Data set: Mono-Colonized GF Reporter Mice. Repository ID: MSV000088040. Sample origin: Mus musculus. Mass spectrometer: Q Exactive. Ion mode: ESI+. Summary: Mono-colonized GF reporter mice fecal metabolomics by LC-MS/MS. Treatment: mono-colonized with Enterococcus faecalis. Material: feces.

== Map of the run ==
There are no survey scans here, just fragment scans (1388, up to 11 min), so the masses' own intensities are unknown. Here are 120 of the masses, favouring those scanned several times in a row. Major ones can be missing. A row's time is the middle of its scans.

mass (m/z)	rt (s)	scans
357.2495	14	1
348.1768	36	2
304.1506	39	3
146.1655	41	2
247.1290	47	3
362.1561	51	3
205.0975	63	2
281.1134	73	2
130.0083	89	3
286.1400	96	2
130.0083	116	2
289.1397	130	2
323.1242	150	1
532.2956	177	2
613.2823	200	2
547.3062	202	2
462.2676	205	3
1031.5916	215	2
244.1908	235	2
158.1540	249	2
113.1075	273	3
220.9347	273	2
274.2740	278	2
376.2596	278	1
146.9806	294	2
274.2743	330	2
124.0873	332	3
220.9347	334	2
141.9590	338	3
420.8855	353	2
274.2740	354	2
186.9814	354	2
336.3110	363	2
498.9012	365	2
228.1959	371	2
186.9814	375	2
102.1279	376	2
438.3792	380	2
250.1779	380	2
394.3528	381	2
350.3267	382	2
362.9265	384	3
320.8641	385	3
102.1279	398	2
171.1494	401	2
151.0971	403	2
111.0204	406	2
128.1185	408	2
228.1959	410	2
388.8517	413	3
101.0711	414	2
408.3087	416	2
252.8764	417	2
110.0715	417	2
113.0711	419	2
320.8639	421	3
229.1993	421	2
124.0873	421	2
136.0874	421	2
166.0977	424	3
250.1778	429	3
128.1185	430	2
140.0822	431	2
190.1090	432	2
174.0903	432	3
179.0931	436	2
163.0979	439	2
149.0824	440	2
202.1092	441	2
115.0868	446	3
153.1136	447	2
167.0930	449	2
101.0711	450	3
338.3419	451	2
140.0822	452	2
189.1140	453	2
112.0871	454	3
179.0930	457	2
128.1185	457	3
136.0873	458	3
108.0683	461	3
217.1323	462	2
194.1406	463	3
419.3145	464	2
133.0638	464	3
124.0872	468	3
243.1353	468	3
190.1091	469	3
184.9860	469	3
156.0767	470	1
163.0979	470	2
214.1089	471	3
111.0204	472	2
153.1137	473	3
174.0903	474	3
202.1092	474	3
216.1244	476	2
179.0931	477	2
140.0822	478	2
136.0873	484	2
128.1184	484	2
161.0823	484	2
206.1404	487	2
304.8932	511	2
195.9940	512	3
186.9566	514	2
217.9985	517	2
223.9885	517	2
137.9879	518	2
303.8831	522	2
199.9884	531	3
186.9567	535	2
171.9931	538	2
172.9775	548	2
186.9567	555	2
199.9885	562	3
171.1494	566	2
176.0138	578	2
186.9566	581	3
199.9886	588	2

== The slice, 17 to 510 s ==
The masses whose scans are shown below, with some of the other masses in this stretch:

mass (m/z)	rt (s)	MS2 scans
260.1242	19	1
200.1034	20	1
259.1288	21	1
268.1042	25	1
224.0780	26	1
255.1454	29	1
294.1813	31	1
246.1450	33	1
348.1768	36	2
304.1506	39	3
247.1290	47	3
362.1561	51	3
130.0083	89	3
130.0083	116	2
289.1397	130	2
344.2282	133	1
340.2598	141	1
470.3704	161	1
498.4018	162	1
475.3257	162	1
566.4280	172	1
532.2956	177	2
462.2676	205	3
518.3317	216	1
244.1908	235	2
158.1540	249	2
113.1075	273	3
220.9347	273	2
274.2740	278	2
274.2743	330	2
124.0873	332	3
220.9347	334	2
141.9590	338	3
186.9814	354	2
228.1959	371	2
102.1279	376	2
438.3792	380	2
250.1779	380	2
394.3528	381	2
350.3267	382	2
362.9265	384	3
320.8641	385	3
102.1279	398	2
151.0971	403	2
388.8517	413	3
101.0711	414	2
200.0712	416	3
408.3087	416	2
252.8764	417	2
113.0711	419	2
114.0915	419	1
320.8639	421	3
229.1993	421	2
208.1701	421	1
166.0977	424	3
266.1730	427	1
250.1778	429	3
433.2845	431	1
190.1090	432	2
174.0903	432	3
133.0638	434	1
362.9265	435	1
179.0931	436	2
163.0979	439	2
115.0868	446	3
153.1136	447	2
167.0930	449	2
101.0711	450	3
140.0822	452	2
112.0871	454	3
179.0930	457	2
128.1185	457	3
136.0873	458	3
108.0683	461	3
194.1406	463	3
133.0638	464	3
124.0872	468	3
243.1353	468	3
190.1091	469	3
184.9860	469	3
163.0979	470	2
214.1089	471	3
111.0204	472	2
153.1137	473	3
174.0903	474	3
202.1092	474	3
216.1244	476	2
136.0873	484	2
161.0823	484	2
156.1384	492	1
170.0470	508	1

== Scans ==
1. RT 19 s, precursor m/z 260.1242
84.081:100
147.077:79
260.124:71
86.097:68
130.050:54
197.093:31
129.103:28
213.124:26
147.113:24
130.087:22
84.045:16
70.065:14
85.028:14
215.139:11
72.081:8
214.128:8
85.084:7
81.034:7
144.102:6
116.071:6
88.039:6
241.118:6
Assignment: C10H18N3O5+; most likely C10H17N3O5 as [M+H]+. No structure assigned.
Assigned peaks:
m/z 260.124 precursor
m/z 197.093 C9H13N2O3+ (loss of CH5NO2)
m/z 147.113 C6H15N2O2+ (loss of C4H3NO3)
m/z 147.077 C5H11N2O3+ (loss of C5H7NO2)
m/z 144.102 C7H14NO2+ (loss of C3H4N2O3)
m/z 130.087 C6H12NO2+ (loss of C4H6N2O3)
m/z 130.050 C5H8NO3+ (loss of C5H10N2O2)
m/z 129.103 C6H13N2O+ (loss of C4H5NO4)
m/z 116.071 C5H10NO2+ (loss of C5H8N2O3)
m/z 88.039 C3H6NO2+ (loss of C7H12N2O3)
m/z 86.097 C5H12N+ (loss of C5H6N2O5)
m/z 85.028 C4H5O2+ (loss of C6H13N3O3)
m/z 84.081 C5H10N+ (loss of C5H8N2O5)
m/z 84.045 C4H6NO+ (loss of C6H12N2O4)
m/z 81.034 C5H5O+ (loss of C5H13N3O4)
m/z 72.081 C4H10N+ (loss of C6H8N2O5)
m/z 70.065 C4H8N+ (loss of C6H10N2O5)

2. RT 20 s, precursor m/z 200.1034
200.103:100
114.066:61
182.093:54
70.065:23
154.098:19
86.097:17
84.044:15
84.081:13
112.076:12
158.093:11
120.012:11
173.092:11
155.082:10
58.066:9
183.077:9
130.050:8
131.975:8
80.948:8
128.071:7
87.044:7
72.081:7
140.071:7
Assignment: The ion is C8H14N3O3+.
Assigned peaks:
m/z 200.103 precursor
m/z 183.077 C8H11N2O3+ (loss of NH3)
m/z 182.093 C8H12N3O2+ (loss of H2O)
m/z 173.092 C7H13N2O3+ (loss of HCN)
m/z 158.093 C6H12N3O2+ (loss of C2H2O)
m/z 155.082 C7H11N2O2+ (loss of CH3NO)
m/z 154.098 C7H12N3O+ (loss of CH2O2)
m/z 140.071 C7H10NO2+ (loss of CH4N2O)
m/z 130.050 C5H8NO3+ (loss of C3H6N2)
m/z 128.071 C6H10NO2+ (loss of C2H4N2O)
m/z 114.066 C4H8N3O+ (loss of C4H6O2)
m/z 112.076 C6H10NO+ (loss of C2H4N2O2)
m/z 87.044 C4H7O2+ (loss of C4H7N3O)
m/z 86.097 C5H12N+ (loss of C3H2N2O3)
m/z 84.081 C5H10N+ (loss of C3H4N2O3)
m/z 84.044 C4H6NO+ (loss of C4H8N2O2)
m/z 72.081 C4H10N+ (loss of C4H4N2O3)
m/z 70.065 C4H8N+ (loss of C4H6N2O3)
m/z 58.066 C3H8N+ (loss of C5H6N2O3)

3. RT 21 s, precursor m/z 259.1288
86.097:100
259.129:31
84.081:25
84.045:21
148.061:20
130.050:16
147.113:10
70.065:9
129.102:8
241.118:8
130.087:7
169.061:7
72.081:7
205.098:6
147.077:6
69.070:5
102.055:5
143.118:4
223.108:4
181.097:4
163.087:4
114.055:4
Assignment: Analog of Leu-Glu (CC(C)CC(N)C(=O)NC(CCC(=O)O)C(=O)O); mass difference -2.0157, -H2. Ion C11H19N2O5+, neutral C11H18N2O5. The scaffold is a hypothesis.
Assigned peaks:
m/z 259.129 precursor
m/z 241.118 C11H17N2O4+ (loss of H2O)
m/z 148.061 C5H10NO4+ (loss of C6H9NO)
m/z 147.113 C6H15N2O2+ (loss of C5H4O3)
m/z 147.077 C5H11N2O3+ (loss of C6H8O2)
m/z 143.118 C7H15N2O+ (loss of C4H4O4)
m/z 130.087 C6H12NO2+ (loss of C5H7NO3)
m/z 130.050 C5H8NO3+ (loss of C6H11NO2)
m/z 129.102 C6H13N2O+ (loss of C5H6O4)
m/z 114.055 C5H8NO2+ (loss of C6H11NO3)
m/z 102.055 C4H8NO2+ (loss of C7H11NO3)
m/z 86.097 C5H12N+ (loss of C6H7NO5)
m/z 84.081 C5H10N+ (loss of C6H9NO5)
m/z 84.045 C4H6NO+ (loss of C7H13NO4)
m/z 72.081 C4H10N+ (loss of C7H9NO5)
m/z 70.065 C4H8N+ (loss of C7H11NO5)
m/z 69.070 C5H9+ (loss of C6H10N2O5)

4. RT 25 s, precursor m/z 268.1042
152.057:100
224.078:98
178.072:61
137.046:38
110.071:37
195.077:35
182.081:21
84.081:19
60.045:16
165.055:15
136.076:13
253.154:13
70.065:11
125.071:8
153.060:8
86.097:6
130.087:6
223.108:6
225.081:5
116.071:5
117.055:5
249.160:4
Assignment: C10H14N5O4+; most likely C10H13N5O4 as [M+H]+. No structure assigned.
Assigned peaks:
m/z 224.078 C8H10N5O3+ (loss of C2H4O)
m/z 195.077 C9H11N2O3+ (loss of CH3N3O)
m/z 178.072 C7H8N5O+ (loss of C3H6O3)
m/z 152.057 C5H6N5O+ (loss of C5H8O3)
m/z 137.046 C5H5N4O+ (loss of C5H9NO3)
m/z 136.076 C8H10NO+ (loss of C2H4N4O3)
m/z 130.087 C6H12NO2+ (loss of C4H2N4O2)
m/z 125.071 C6H9N2O+ (loss of C4H5N3O3)
m/z 117.055 C5H9O3+ (loss of C5H5N5O)
m/z 116.071 C5H10NO2+ (loss of C5H4N4O2)
m/z 110.071 C5H8N3+ (loss of C5H6N2O4)
m/z 84.081 C5H10N+ (loss of C5H4N4O4)
m/z 70.065 C4H8N+ (loss of C6H6N4O4)
m/z 60.045 C2H6NO+

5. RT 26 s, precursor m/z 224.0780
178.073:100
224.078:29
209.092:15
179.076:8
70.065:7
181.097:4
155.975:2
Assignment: The ion is C8H10N5O3+.
Assigned peaks:
m/z 224.078 precursor
m/z 178.073 C7H8N5O+ (loss of CH2O2)
m/z 70.065 C4H8N+ (loss of C4H2N4O3)

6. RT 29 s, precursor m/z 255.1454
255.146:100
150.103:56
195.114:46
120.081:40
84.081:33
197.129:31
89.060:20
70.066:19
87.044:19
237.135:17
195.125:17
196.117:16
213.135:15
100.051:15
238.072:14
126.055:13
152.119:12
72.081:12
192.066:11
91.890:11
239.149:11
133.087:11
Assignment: C11H19N4O3+; most likely C11H18N4O3 as [M+H]+. No structure assigned.
Chance of each structure for C11H18N4O3 [M+H]+:
CC(=O)NC(CCCNc1ncc(C)[nH]1)C(=O)O (in silico) 11%
none of these 89%
Assigned peaks:
m/z 255.146 precursor
m/z 237.135 C11H17N4O2+ (loss of H2O)
m/z 213.135 C9H17N4O2+ (loss of C2H2O)
m/z 197.129 C10H17N2O2+ (loss of CH2N2O)
m/z 195.125 C9H15N4O+ (loss of C2H4O2)
m/z 195.114 C10H15N2O2+ (loss of CH4N2O)
m/z 152.119 C8H14N3+ (loss of C3H5NO3)
m/z 150.103 C8H12N3+ (loss of C3H7NO3)
m/z 126.055 C6H8NO2+ (loss of C5H11N3O)
m/z 120.081 C8H10N+ (loss of C3H9N3O3)
m/z 100.051 C3H6N3O+ (loss of C8H13NO2)
m/z 87.044 C4H7O2+ (loss of C7H12N4O)
m/z 84.081 C5H10N+ (loss of C6H9N3O3)
m/z 72.081 C4H10N+ (loss of C7H9N3O3)
m/z 70.066 C4H8N+ (loss of C7H11N3O3)

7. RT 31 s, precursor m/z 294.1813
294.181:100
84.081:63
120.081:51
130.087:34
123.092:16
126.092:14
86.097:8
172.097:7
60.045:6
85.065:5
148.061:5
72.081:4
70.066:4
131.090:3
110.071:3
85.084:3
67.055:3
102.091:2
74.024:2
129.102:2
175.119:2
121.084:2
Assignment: Ion formula probably C15H24N3O3+.
Assigned peaks:
m/z 294.181 precursor
m/z 172.097 C8H14NO3+ (loss of C7H10N2)
m/z 130.087 C6H12NO2+ (loss of C9H12N2O)
m/z 126.092 C7H12NO+ (loss of C8H12N2O2)
m/z 123.092 C7H11N2+ (loss of C8H13NO3)
m/z 120.081 C8H10N+ (loss of C7H14N2O3)
m/z 110.071 C5H8N3+ (loss of C10H16O3)
m/z 86.097 C5H12N+
m/z 85.065 C5H9O+
m/z 84.081 C5H10N+
m/z 72.081 C4H10N+
m/z 70.066 C4H8N+
m/z 67.055 C5H7+
m/z 60.045 C2H6NO+

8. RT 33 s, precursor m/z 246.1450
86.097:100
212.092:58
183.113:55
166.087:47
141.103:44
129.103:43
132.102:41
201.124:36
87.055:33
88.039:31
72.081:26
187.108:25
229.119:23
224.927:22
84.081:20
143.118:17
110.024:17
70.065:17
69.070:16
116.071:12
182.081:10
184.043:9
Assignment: C10H20N3O4+; most likely C10H19N3O4 as [M+H]+. No structure assigned.
Assigned peaks:
m/z 229.119 C10H17N2O4+ (loss of NH3)
m/z 201.124 C9H17N2O3+ (loss of CH3NO)
m/z 187.108 C8H15N2O3+ (loss of C2H5NO)
m/z 183.113 C9H15N2O2+ (loss of CH5NO2)
m/z 182.081 C9H12NO3+
m/z 166.087 C9H12NO2+
m/z 143.118 C7H15N2O+ (loss of C3H5NO3)
m/z 141.103 C7H13N2O+ (loss of C3H7NO3)
m/z 132.102 C6H14NO2+ (loss of C4H6N2O2)
m/z 129.103 C6H13N2O+ (loss of C4H7NO3)
m/z 116.071 C5H10NO2+ (loss of C5H10N2O2)
m/z 110.024 C5H4NO2+
m/z 88.039 C3H6NO2+ (loss of C7H14N2O2)
m/z 87.055 C3H7N2O+ (loss of C7H13NO3)
m/z 86.097 C5H12N+ (loss of C5H8N2O4)
m/z 84.081 C5H10N+ (loss of C5H10N2O4)
m/z 72.081 C4H10N+ (loss of C6H10N2O4)
m/z 70.065 C4H8N+ (loss of C6H12N2O4)
m/z 69.070 C5H9+ (loss of C5H11N3O4)

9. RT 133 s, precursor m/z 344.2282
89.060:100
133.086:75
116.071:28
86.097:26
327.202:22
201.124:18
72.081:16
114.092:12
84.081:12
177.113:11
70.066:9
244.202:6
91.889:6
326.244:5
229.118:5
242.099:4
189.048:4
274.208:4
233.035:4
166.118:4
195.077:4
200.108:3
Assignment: The ion is C14H34NO8+. Class: Organooxygen compounds.
Assigned peaks:
m/z 327.202 C14H31O8+ (loss of NH3)
m/z 177.113 C8H17O4+
m/z 133.086 C6H13O3+
m/z 89.060 C4H9O2+

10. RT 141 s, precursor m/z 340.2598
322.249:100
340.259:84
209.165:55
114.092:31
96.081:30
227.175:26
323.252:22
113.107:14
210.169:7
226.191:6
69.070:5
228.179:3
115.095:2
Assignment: The ion is C18H34N3O3+. Class: Lactams.
Assigned peaks:
m/z 340.259 precursor
m/z 322.249 C18H32N3O2+ (loss of H2O)
m/z 227.175 C12H23N2O2+ (loss of C6H11NO)
m/z 226.191 C12H24N3O+ (loss of C6H10O2)
m/z 209.165 C12H21N2O+ (loss of C6H13NO2)
m/z 114.092 C6H12NO+
m/z 113.107 C6H13N2+
m/z 96.081 C6H10N+
m/z 69.070 C5H9+

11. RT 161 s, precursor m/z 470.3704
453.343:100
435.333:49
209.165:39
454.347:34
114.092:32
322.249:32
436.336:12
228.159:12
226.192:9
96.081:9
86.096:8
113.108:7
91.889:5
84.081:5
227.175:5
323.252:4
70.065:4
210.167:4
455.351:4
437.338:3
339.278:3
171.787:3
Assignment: [M+NH4]+ of C24H44N4O4; best candidate, uncertain: O=C1CCCCCNC(=O)CCCCCNC(=O)CCCCCNC(=O)CCCCCN1.
Chance of each structure for C24H44N4O4 [M+NH4]+:
O=C1CCCCCNC(=O)CCCCCNC(=O)CCCCCNC(=O)CCCCCN1 60%
none of these 40%
Assigned peaks:
m/z 453.343 C24H45N4O4+ (loss of NH3)
m/z 435.333 C24H43N4O3+ (loss of H2O + NH3)
m/z 322.249 C18H32N3O2+ (loss of C6H16N2O2)
m/z 228.159 C12H22NO3+
m/z 227.175 C12H23N2O2+
m/z 226.192 C12H24N3O+
m/z 209.165 C12H21N2O+
m/z 114.092 C6H12NO+
m/z 113.108 C6H13N2+
m/z 96.081 C6H10N+
m/z 86.096 C5H12N+
m/z 84.081 C5H10N+

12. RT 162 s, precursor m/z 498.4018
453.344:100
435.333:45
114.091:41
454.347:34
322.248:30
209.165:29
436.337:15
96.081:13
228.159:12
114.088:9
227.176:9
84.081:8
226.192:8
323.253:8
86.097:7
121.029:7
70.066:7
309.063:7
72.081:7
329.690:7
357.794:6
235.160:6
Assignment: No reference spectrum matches. No formula scored well. Precursor loses C2H7N to 453.344. Low-mass fragments fit 114.091 C6H12NO+, 96.081 C6H10N+, 86.097 C5H12N+, 84.081 C5H10N+, 72.081 C4H10N+, 70.066 C4H8N+.

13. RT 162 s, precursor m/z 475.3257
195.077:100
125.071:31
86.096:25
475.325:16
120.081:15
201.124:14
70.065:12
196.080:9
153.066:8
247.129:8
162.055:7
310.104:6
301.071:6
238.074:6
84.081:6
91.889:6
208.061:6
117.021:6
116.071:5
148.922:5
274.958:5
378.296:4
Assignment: Elutes with scan 11, and together they fit one molecule, C24H44N4O4, as [M+NH4]+ there and [M+Na]+ here. [M+Na]+ of C24H44N4O4; best candidate, uncertain: O=C1CCCCCNC(=O)CCCCCNC(=O)CCCCCNC(=O)CCCCCN1. This ion alone may not settle the call.
Assigned peaks:
m/z 475.325 precursor
m/z 208.061 C10H10NO4+
m/z 201.124 C9H17N2O3+
m/z 195.077 C9H11N2O3+
m/z 162.055 C9H8NO2+
m/z 153.066 C7H9N2O2+
m/z 125.071 C6H9N2O+
m/z 120.081 C8H10N+
m/z 116.071 C5H10NO2+
m/z 86.096 C5H12N+
m/z 84.081 C5H10N+
m/z 70.065 C4H8N+

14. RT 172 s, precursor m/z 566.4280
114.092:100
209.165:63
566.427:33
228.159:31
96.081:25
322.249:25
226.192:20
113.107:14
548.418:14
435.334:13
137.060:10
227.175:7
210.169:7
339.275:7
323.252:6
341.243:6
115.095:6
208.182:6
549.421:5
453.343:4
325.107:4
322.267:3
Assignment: [M+H]+ of C30H55N5O5; best candidate, uncertain: O=C1CCCCCNC(=O)CCCCCNC(=O)CCCCCNC(=O)CCCCCNC(=O)CCCCCN1.
Chance of each structure for C30H55N5O5 [M+H]+:
O=C1CCCCCNC(=O)CCCCCNC(=O)CCCCCNC(=O)CCCCCNC(=O)CCCCCN1 56%
none of these 44%
Assigned peaks:
m/z 566.427 precursor
m/z 548.418 C30H54N5O4+ (loss of H2O)
m/z 453.343 C24H45N4O4+ (loss of C6H11NO)
m/z 435.334 C24H43N4O3+ (loss of C6H13NO2)
m/z 341.243 C18H33N2O4+
m/z 339.275 C18H35N4O2+
m/z 322.249 C18H32N3O2+
m/z 228.159 C12H22NO3+
m/z 227.175 C12H23N2O2+
m/z 226.192 C12H24N3O+
m/z 209.165 C12H21N2O+
m/z 208.182 C12H22N3+
m/z 137.060 C8H9O2+
m/z 114.092 C6H12NO+
m/z 113.107 C6H13N2+
m/z 96.081 C6H10N+

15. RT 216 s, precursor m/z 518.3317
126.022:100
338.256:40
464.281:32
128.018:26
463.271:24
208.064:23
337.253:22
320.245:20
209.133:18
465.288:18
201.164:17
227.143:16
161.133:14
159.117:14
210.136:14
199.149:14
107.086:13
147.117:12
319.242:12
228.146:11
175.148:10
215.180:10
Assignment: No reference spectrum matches. No formula scored well. Low-mass fragments fit 161.133 C12H17+, 159.117 C12H15+, 147.117 C11H15+, 107.086 C8H11+.

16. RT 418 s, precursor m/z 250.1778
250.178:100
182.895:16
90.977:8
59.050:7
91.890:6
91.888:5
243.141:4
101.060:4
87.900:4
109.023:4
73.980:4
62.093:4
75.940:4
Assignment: The ion is C13H25NNaO2+. This ion alone may not settle the call.

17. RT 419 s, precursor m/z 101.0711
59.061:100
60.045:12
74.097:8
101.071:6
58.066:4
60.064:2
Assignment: C4H9N2O+; most likely C4H8N2O as [M+H]+. No structure assigned.
Chance of each structure for C4H8N2O [M+H]+:
N-(1-aminoethenyl)acetamide, C=C(N)NC(C)=O 19%
N-(methyliminomethyl)acetamide, CN=CNC(C)=O 7%
none of these 74%
Assigned peaks:
m/z 101.071 precursor
m/z 60.045 C2H6NO+ (loss of C2H3N)
m/z 59.061 C2H7N2+ (loss of C2H2O)

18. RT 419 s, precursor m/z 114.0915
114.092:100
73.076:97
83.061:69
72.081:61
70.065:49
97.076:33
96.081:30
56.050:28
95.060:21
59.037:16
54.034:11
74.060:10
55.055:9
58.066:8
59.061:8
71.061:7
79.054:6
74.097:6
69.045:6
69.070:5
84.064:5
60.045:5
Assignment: C6H12NO+; most likely C6H11NO as [M+H]+. No structure assigned.

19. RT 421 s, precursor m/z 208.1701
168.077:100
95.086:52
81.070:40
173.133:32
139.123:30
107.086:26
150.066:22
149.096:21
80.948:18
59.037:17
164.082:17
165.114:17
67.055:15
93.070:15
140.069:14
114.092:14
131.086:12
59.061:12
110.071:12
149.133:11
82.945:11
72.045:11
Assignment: Ion formula probably C13H22NO+.
Assigned peaks:
m/z 173.133 C13H17+ (loss of H2O + NH3)
m/z 149.133 C11H17+ (loss of C2H5NO)
m/z 149.096 C10H13O+ (loss of C3H9N)
m/z 131.086 C10H11+
m/z 114.092 C6H12NO+ (loss of C7H10)
m/z 107.086 C8H11+ (loss of C5H11NO)
m/z 95.086 C7H11+ (loss of C6H11NO)
m/z 93.070 C7H9+ (loss of C6H13NO)
m/z 81.070 C6H9+ (loss of C7H13NO)
m/z 72.045 C3H6NO+ (loss of C10H16)
m/z 67.055 C5H7+ (loss of C8H15NO)

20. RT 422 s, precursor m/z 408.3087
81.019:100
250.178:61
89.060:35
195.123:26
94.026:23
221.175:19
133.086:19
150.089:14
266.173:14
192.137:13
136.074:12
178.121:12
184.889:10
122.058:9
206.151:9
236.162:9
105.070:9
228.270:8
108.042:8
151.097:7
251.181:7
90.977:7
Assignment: Ion formula probably C22H43NNaO4+.
Assigned peaks:
m/z 266.173 C13H25NNaO3+ (loss of C9H18O)
m/z 250.178 C13H25NNaO2+ (loss of C9H18O2)
m/z 236.162 C12H23NNaO2+ (loss of C10H20O2)
m/z 221.175 C11H25O4+ (loss of C11H18NNa)
m/z 206.151 C11H21NNaO+
m/z 192.137 C10H19NNaO+
m/z 178.121 C9H17NNaO+
m/z 151.097 C6H15O4+
m/z 150.089 C7H13NNaO+
m/z 136.074 C6H11NNaO+
m/z 122.058 C5H9NNaO+
m/z 108.042 C4H7NNaO+
m/z 105.070 C8H9+
m/z 94.026 C3H5NNaO+

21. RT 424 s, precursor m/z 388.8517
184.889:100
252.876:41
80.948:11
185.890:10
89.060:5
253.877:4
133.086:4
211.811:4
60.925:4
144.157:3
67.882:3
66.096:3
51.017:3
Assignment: Reads as inorganic or metal-containing ion.

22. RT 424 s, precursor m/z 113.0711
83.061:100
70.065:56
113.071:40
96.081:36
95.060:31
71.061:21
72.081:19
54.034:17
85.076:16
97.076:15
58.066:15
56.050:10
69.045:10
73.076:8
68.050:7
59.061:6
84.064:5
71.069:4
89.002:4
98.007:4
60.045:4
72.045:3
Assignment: C5H9N2O+; most likely C5H8N2O as [M+H]+. No structure assigned.
Assigned peaks:
m/z 113.071 precursor
m/z 95.060 C5H7N2+ (loss of H2O)
m/z 85.076 C4H9N2+ (loss of CO)
m/z 83.061 C4H7N2+ (loss of CH2O)
m/z 71.061 C3H7N2+ (loss of C2H2O)
m/z 70.065 C4H8N+ (loss of HNCO)
m/z 69.045 C3H5N2+ (loss of C2H4O)
m/z 68.050 C4H6N+ (loss of CH3NO)
m/z 59.061 C2H7N2+ (loss of C3H2O)
m/z 58.066 C3H8N+ (loss of C2HNO)
m/z 56.050 C3H6N+ (loss of C2H3NO)
m/z 54.034 C3H4N+ (loss of C2H5NO)

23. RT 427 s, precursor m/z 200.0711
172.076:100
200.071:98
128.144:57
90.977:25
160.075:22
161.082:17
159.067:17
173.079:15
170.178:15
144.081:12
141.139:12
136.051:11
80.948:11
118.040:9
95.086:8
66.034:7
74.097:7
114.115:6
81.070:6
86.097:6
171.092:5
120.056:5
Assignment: Ion formula probably C12H10NO2+. This spectrum alone may not be enough to confirm it.

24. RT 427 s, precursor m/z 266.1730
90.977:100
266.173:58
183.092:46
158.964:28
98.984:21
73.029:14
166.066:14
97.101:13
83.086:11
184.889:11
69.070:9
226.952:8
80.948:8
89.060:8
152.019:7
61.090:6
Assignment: The ion is C13H25NNaO3+. This ion alone may not settle the call. Much of the strong signal is not assigned to this ion.

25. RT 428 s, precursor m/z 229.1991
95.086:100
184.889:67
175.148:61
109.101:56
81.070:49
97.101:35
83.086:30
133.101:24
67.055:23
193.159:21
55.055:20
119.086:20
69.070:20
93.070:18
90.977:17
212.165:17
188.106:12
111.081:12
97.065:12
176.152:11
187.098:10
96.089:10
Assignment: The ion is C13H26NO2+. What was isolated is the M+1 isotope of that ion.

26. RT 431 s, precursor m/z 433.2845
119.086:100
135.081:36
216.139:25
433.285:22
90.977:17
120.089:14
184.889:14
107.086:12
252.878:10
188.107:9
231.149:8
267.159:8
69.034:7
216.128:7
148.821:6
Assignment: [M+H]+ of C28H36N2O2; best candidate, uncertain: CCOc1ccc2c(c1)C(C)=CC(C)(C)N2c1cc(OCC)cc2c1NC(C)(C)C=C2C. A better scan would help confirm this.
Chance of each structure for C28H36N2O2 [M+H]+:
CCOc1ccc2c(c1)C(C)=CC(C)(C)N2c1cc(OCC)cc2c1NC(C)(C)C=C2C 69%
none of these 31%
Assigned peaks:
m/z 433.285 precursor
m/z 231.149 C14H19N2O+
m/z 216.139 C14H18NO+
m/z 188.107 C12H14NO+
m/z 135.081 C9H11O+
m/z 119.086 C9H11+
m/z 107.086 C8H11+
m/z 69.034 C4H5O+

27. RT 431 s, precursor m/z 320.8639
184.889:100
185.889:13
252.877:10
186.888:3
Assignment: Reads as inorganic or metal-containing ion.

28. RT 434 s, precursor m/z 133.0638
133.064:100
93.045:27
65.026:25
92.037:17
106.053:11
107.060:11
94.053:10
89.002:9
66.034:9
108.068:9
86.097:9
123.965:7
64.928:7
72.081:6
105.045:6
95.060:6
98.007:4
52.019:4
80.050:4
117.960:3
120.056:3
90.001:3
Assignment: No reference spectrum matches. No formula scored well. Precursor loses HCN to 106.053. Low-mass fragments fit 120.056 C6H6N3+, 105.045 C6H5N2+, 93.045 C5H5N2+, 86.097 C5H12N+, 72.081 C4H10N+, 66.034 C4H4N+. Often a marker: 86.097 (leucine or isoleucine immonium); isomers are possible.

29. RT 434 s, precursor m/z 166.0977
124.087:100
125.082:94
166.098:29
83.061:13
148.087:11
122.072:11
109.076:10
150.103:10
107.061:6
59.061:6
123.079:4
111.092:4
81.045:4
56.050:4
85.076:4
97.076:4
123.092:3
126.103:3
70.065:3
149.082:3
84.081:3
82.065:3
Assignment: C8H12N3O+; most likely C8H11N3O as [M+H]+. No structure assigned.
Chance of each structure for C8H11N3O [M+H]+:
N-(2,5-dimethylpyrimidin-4-yl)acetamide, CC(=O)Nc1nc(C)ncc1C (in silico) 9%
CC(=O)Nc1cnc(C)nc1C (in silico) 4%
CC(=O)Nc1nc(C)cnc1C (in silico) 4%
none of these 83%
Assigned peaks:
m/z 166.098 precursor
m/z 148.087 C8H10N3+ (loss of H2O)
m/z 124.087 C6H10N3+ (loss of C2H2O)
m/z 122.072 C6H8N3+ (loss of C2H4O)
m/z 111.092 C6H11N2+ (loss of C2HNO)
m/z 109.076 C6H9N2+ (loss of C2H3NO)
m/z 107.061 C6H7N2+ (loss of C2H5NO)
m/z 83.061 C4H7N2+ (loss of C4H5NO)
m/z 59.061 C2H7N2+ (loss of C6H5NO)

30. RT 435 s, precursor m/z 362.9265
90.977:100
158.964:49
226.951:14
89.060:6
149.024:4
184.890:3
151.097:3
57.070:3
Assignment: Reads as salt cluster ion.

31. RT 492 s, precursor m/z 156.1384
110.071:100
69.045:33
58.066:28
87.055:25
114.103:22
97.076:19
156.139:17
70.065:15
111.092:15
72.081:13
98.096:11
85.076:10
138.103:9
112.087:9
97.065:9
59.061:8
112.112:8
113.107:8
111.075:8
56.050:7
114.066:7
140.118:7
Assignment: C9H18NO+; most likely C9H17NO as [M+H]+. No structure assigned.

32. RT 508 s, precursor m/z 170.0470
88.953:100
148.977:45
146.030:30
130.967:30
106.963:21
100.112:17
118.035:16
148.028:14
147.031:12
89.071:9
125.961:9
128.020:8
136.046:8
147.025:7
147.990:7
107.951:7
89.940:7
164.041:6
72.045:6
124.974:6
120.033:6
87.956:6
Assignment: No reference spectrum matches. No formula scored well. Low-mass fragments fit 72.045 C3H6NO+.

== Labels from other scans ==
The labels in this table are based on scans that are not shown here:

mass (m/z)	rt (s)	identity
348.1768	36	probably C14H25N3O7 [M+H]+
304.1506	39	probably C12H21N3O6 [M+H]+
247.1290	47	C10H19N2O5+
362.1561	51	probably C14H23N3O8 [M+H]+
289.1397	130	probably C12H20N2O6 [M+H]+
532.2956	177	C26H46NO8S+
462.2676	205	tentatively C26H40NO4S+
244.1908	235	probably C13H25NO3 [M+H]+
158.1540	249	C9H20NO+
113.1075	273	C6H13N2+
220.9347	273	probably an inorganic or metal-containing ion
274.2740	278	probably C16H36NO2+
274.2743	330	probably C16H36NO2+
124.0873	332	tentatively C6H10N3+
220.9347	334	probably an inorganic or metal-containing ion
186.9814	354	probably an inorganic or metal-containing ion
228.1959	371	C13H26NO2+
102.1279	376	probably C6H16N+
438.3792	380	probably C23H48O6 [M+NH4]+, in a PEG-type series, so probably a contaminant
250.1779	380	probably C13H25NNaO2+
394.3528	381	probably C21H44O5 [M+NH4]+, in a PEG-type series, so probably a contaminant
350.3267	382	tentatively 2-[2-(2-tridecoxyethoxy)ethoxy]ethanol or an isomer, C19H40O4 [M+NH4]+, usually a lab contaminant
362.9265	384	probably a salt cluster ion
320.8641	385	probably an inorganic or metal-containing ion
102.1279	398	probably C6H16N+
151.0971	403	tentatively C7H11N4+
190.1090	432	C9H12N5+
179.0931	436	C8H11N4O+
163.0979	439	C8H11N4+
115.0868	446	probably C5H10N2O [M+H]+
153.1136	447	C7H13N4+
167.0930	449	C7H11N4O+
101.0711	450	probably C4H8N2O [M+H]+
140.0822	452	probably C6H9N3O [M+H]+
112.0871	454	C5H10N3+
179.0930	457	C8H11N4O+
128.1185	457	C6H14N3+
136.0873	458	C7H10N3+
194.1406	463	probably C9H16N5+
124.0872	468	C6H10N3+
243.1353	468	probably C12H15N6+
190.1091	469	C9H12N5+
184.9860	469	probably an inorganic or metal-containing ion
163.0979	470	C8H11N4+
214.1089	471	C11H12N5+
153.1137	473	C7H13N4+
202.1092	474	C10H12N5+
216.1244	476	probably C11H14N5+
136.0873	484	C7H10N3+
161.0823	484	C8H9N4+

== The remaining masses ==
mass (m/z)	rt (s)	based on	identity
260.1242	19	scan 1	probably C10H17N3O5 [M+H]+
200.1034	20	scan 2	C8H14N3O3+
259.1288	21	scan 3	C11H19N2O5+
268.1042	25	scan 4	probably C10H13N5O4 [M+H]+
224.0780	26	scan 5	C8H10N5O3+
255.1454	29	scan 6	probably C11H18N4O3 [M+H]+
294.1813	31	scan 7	tentatively C15H24N3O3+
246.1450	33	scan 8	probably C10H19N3O4 [M+H]+
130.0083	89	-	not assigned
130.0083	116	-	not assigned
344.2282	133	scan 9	C14H34NO8+
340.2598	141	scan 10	C18H34N3O3+
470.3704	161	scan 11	tentatively O=C1CCCCCNC(=O)CCCCCNC(=O)CCCCCNC(=O)CCCCCN1, C24H44N4O4 [M+NH4]+, usually a lab contaminant
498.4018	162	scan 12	not assigned
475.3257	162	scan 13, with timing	probably [M+Na]+ of the molecule that gives 470.3704 (tentatively O=C1CCCCCNC(=O)CCCCCNC(=O)CCCCCNC(=O)CCCCCN1), usually a lab contaminant
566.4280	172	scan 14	tentatively O=C1CCCCCNC(=O)CCCCCNC(=O)CCCCCNC(=O)CCCCCNC(=O)CCCCCN1, C30H55N5O5 [M+H]+, usually a lab contaminant
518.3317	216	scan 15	not assigned
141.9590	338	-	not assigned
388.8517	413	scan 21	probably an inorganic or metal-containing ion
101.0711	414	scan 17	probably C4H8N2O [M+H]+
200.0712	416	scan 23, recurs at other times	tentatively C12H10NO2+ (perhaps background, or a peak's tail)
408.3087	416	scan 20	tentatively C22H43NNaO4+
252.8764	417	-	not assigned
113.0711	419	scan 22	probably C5H8N2O [M+H]+
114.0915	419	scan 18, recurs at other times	probably C6H11NO [M+H]+ (perhaps background, or a peak's tail)
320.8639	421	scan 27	probably an inorganic or metal-containing ion
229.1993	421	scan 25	perhaps an isotope peak of C13H26NO2+
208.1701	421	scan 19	tentatively C13H22NO+
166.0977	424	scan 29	probably C8H11N3O [M+H]+
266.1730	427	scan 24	probably C13H25NNaO3+ (the spectrum may be mixed)
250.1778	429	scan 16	probably C13H25NNaO2+
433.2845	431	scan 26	tentatively CCOc1ccc2c(c1)C(C)=CC(C)(C)N2c1cc(OCC)cc2c1NC(C)(C)C=C2C, C28H36N2O2 [M+H]+, usually a lab contaminant
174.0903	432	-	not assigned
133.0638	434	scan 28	not assigned
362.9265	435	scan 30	probably a salt cluster ion
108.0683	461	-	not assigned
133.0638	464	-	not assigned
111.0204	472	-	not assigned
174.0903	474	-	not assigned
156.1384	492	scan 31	probably C9H17NO [M+H]+
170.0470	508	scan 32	not assigned

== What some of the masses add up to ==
- At 161 s, 2 masses probably come from one molecule, tentatively O=C1CCCCCNC(=O)CCCCCNC(=O)CCCCCNC(=O)CCCCCN1 (C24H44N4O4), usually a lab contaminant: 470.3704 [M+NH4]+ and 475.3257 [M+Na]+.